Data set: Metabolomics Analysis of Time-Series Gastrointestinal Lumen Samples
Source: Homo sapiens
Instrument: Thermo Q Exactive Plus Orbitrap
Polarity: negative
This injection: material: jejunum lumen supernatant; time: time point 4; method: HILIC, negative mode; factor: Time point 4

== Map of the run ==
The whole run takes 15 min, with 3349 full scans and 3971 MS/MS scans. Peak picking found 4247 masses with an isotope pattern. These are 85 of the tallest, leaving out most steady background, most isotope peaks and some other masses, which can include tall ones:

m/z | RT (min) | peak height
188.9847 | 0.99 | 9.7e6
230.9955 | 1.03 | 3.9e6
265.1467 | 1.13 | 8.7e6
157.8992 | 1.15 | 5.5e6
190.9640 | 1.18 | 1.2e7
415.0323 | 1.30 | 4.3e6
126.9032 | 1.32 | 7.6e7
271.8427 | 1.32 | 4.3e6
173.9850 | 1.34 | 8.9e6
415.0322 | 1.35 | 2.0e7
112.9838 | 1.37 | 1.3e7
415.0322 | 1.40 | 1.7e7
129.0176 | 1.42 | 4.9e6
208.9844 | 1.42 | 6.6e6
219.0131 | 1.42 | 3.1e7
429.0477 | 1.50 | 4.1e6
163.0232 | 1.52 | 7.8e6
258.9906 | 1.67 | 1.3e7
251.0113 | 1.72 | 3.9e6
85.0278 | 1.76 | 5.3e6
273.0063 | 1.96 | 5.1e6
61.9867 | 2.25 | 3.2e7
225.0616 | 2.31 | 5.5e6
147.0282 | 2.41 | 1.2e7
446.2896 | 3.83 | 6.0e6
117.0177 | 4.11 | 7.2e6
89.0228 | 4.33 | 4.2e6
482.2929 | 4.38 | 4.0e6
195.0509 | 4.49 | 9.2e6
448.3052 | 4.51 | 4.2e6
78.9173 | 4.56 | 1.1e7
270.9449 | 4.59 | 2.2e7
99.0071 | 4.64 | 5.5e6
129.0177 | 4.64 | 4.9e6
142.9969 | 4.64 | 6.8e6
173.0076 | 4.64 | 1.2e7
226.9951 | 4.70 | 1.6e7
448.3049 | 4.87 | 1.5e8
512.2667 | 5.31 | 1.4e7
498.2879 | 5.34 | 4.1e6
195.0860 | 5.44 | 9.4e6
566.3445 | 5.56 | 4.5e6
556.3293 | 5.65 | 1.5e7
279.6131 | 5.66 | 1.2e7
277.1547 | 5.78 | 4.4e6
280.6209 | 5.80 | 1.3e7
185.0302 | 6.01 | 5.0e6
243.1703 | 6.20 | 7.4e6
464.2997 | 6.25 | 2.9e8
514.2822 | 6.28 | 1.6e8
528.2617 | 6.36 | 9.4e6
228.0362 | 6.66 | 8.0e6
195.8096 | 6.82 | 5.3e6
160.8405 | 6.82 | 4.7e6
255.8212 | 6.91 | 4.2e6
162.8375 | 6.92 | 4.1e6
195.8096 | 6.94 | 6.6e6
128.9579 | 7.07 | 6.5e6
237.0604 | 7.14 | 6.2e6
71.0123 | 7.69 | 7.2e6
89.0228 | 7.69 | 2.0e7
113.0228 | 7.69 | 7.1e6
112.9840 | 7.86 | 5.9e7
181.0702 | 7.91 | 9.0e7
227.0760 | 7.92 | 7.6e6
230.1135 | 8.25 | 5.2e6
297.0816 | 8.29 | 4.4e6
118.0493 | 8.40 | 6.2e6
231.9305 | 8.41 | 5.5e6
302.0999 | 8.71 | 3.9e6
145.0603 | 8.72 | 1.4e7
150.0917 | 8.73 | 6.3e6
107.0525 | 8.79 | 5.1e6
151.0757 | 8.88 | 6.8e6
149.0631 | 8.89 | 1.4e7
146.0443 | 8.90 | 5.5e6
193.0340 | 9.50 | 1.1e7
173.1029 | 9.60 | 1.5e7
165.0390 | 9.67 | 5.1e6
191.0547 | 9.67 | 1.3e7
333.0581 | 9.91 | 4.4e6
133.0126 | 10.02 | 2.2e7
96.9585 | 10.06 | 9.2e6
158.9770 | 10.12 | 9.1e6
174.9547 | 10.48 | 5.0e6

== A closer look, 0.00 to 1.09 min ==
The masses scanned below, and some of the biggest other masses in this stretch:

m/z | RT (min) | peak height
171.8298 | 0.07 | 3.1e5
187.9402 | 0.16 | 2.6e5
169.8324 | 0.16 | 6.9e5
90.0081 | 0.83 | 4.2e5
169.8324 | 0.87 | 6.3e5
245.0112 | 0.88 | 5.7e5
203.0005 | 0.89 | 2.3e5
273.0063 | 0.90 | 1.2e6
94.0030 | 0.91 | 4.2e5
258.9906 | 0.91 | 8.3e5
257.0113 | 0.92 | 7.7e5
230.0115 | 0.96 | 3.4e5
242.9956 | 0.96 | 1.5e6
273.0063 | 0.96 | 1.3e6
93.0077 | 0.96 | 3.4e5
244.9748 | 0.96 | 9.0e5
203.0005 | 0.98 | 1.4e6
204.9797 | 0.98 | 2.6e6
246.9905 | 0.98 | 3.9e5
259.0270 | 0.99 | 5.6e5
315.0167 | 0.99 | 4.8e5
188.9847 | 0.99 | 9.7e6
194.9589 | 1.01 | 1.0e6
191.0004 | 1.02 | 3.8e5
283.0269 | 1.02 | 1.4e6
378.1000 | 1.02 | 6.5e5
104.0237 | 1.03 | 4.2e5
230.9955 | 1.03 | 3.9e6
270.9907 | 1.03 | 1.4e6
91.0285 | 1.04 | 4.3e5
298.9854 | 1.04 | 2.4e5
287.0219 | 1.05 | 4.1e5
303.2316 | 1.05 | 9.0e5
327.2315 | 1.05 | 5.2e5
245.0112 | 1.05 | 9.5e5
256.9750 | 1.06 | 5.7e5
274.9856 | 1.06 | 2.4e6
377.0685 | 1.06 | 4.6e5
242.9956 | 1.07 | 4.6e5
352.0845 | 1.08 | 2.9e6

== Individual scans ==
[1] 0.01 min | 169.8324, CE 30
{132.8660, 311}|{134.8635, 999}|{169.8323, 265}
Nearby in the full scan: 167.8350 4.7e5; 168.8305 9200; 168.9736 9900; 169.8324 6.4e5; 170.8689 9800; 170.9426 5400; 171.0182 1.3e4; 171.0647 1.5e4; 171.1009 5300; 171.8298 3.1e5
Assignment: Likely inorganic or metal-containing ion. This scan alone may not settle the call.

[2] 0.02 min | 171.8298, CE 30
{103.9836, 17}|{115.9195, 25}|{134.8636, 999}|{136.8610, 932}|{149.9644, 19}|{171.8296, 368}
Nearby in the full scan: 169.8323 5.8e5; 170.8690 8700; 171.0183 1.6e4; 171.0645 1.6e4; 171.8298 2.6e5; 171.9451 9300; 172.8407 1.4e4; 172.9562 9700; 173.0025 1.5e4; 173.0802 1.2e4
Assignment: Likely inorganic or metal-containing ion. This scan alone may not settle the call.

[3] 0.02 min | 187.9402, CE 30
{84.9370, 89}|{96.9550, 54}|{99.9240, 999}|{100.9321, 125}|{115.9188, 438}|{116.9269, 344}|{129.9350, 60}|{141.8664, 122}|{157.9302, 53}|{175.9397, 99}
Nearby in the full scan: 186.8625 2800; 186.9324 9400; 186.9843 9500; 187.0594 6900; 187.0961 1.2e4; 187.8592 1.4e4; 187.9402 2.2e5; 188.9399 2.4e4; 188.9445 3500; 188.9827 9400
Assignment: Likely inorganic or metal-containing ion.

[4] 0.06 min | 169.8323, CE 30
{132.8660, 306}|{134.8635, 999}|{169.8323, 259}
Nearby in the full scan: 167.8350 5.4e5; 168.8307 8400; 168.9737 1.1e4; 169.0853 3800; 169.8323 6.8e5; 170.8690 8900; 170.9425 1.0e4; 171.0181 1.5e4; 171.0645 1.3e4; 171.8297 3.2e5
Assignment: Likely inorganic or metal-containing ion. This scan alone may not settle the call.

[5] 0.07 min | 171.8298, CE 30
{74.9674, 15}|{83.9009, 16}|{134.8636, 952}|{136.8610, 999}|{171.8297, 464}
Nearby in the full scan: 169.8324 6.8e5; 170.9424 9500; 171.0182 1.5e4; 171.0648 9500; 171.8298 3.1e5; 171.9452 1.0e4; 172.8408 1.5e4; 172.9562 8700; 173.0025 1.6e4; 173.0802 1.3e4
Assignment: Likely inorganic or metal-containing ion. This scan alone may not settle the call.

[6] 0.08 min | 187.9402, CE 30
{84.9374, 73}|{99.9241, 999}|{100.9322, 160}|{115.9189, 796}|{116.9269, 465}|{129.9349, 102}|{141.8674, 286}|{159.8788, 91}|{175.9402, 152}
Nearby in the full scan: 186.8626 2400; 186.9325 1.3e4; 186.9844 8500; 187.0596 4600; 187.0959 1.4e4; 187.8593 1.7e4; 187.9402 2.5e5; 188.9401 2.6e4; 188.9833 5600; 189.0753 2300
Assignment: Likely inorganic or metal-containing ion.

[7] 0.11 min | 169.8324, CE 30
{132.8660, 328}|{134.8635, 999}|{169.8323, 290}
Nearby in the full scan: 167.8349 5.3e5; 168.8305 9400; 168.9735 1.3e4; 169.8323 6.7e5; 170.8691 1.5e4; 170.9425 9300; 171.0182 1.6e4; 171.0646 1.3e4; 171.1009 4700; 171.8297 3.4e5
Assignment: Likely inorganic or metal-containing ion. This scan alone may not settle the call.

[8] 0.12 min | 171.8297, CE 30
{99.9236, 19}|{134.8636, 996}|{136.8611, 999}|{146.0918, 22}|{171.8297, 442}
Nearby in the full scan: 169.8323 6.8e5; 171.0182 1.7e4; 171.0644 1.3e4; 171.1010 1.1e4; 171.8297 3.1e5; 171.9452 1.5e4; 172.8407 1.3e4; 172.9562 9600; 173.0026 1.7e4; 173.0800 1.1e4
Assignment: Likely inorganic or metal-containing ion. This scan alone may not settle the call.

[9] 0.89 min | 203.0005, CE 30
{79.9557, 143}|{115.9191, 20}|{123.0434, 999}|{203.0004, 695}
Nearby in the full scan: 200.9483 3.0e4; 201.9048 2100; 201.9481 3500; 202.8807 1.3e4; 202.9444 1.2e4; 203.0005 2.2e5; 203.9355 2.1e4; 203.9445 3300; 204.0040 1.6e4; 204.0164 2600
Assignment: Likely formula C7H8O5S ([M-H]-, ion C7H7O5S-). Class: Organic sulfuric acids and derivatives.
Peak assignments:
  m/z 123.0434 C7H7O2- (loss of SO3)
  m/z 203.0004 precursor

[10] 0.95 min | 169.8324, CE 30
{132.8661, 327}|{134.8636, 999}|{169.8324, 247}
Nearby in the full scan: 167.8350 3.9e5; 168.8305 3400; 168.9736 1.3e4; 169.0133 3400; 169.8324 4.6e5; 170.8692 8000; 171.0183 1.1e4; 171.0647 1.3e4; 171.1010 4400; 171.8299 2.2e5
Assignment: Likely inorganic or metal-containing ion. This scan alone may not settle the call.

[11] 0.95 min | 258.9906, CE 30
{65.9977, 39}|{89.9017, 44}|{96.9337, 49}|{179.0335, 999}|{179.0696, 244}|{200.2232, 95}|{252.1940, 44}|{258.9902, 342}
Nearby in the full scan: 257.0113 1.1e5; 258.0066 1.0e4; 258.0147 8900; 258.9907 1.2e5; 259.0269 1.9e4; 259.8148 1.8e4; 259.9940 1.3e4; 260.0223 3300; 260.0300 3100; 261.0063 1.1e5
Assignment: Ion formula C9H7O7S-; adduct and structure open.
Ranked candidates for C9H8O7S [M-H]-:
  Caffeic acid 4-O-sulfate, O=C(O)C=Cc1ccc(OS(=O)(=O)O)c(O)c1 11%
  caffeic acid 3-sulfate, O=C(O)C=Cc1ccc(O)c(OS(=O)(=O)O)c1 8%
  none of these 81%
Peak assignments:
  m/z 179.0335 C9H7O4- (loss of SO3)
  m/z 258.9902 precursor

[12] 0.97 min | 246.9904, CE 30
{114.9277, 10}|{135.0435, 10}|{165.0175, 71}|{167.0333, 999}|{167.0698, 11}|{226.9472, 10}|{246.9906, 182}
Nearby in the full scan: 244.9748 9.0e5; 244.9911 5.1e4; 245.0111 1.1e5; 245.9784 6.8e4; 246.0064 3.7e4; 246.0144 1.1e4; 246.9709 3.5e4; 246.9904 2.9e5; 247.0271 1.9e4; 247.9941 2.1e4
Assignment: Likely formula C8H8O7S ([M-H]-, ion C8H7O7S-).
Ranked candidates for C8H8O7S [M-H]-:
  2,4-dihydroxyacetophenone-5-O-sulfate, CC(=O)c1cc(OS(=O)(=O)O)c(O)cc1O 13%
  4-methoxy-3-(sulfooxy)benzoic acid, COc1ccc(C(=O)O)cc1OS(=O)(=O)O 3%
  none of these 84%
Peak assignments:
  m/z 165.0175 C8H5O4- (loss of H2O3S)
  m/z 167.0333 C8H7O4- (loss of SO3)
  m/z 246.9906 precursor

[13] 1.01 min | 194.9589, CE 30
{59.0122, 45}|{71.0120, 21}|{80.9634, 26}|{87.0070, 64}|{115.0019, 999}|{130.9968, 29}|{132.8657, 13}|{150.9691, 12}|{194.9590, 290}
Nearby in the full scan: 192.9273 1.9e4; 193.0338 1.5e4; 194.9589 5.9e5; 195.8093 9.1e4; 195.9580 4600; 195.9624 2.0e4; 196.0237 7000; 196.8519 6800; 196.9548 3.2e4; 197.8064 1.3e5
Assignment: Ion formula probably C4H3O7S-.
Peak assignments:
  m/z 59.0122 C2H3O2-
  m/z 87.0070 C3H3O3-
  m/z 115.0019 C4H3O4- (loss of SO3)
  m/z 194.9590 precursor

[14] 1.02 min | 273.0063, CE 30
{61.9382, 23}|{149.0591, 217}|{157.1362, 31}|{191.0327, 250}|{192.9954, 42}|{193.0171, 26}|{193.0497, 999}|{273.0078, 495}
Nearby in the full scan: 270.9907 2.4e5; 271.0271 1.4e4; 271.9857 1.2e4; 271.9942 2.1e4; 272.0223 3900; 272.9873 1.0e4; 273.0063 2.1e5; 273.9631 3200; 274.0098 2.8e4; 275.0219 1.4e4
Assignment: Likely formula C10H10O7S ([M-H]-, ion C10H9O7S-).
Peak assignments:
  m/z 149.0591 C9H9O2-
  m/z 191.0327 C10H7O4- (loss of H2O3S)
  m/z 192.9954 C9H5O3S- (loss of CH4O4)
  m/z 193.0497 C10H9O4- (loss of SO3)
  m/z 273.0078 precursor

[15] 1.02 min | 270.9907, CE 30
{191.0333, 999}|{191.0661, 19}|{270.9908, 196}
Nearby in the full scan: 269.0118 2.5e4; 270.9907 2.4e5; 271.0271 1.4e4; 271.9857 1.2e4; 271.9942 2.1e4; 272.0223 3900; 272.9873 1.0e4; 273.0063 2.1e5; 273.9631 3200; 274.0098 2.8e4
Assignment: Ion formula probably C10H7O7S-. This scan alone may not settle the call.
Peak assignments:
  m/z 191.0333 C10H7O4- (loss of SO3)
  m/z 270.9908 precursor

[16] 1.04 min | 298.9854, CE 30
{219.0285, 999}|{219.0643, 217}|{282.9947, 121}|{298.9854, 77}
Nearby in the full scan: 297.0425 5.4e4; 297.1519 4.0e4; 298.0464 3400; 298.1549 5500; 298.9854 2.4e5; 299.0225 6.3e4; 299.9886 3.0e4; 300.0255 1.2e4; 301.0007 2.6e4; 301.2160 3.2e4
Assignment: Likely formula C11H8O8S ([M-H]-, ion C11H7O8S-).
Peak assignments:
  m/z 219.0285 C11H7O5- (loss of SO3)
  m/z 298.9854 precursor

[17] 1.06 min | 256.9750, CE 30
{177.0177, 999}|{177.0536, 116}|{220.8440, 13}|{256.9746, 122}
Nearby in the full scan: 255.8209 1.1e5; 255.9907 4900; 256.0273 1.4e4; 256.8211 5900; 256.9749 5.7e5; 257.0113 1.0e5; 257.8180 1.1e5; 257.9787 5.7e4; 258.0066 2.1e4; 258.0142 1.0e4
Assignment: Ion formula C9H5O7S-; adduct and structure open.
Ranked candidates for C9H6O7S [M-H]-:
  (7-hydroxy-2-oxochromen-6-yl) hydrogen sulfate, O=c1ccc2cc(OS(=O)(=O)O)c(O)cc2o1 13%
  none of these 87%
Peak assignments:
  m/z 177.0177 C9H5O4- (loss of SO3)
  m/z 256.9746 precursor

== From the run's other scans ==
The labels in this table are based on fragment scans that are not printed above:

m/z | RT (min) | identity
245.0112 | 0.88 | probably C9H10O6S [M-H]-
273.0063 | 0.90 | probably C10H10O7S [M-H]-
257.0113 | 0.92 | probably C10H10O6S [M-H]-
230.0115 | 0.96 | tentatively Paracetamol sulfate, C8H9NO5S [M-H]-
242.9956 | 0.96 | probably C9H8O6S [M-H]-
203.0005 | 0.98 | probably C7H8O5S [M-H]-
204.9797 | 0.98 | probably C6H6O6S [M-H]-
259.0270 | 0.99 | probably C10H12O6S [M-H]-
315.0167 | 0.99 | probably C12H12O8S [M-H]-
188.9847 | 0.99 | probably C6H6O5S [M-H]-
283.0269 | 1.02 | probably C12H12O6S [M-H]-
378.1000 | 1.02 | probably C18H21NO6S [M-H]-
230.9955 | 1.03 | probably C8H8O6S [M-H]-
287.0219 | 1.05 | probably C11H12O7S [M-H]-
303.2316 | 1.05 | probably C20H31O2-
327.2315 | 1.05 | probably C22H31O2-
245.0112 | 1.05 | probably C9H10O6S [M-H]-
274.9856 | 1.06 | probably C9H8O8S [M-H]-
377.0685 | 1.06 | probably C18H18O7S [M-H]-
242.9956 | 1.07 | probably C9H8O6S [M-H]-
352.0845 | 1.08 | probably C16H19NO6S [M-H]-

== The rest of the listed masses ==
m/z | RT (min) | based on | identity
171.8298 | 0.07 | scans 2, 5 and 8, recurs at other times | probably an inorganic or metal-containing ion (perhaps background, or a peak's tail)
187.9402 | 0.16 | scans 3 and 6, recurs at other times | probably an inorganic or metal-containing ion (perhaps background, or a peak's tail)
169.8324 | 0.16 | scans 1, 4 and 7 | probably an inorganic or metal-containing ion
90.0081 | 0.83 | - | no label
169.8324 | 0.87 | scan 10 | probably an inorganic or metal-containing ion
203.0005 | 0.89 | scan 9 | probably C7H8O5S [M-H]-
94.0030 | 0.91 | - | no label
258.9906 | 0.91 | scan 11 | C9H7O7S-
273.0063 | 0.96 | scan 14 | probably C10H10O7S [M-H]-
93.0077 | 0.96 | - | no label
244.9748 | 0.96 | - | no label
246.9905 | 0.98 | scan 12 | probably C8H8O7S [M-H]-
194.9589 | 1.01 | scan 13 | tentatively C4H3O7S-
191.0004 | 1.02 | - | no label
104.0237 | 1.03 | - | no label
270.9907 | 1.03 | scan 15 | tentatively C10H7O7S-
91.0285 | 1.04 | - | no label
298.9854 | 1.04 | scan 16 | probably C11H8O8S [M-H]-
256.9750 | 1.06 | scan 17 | C9H5O7S-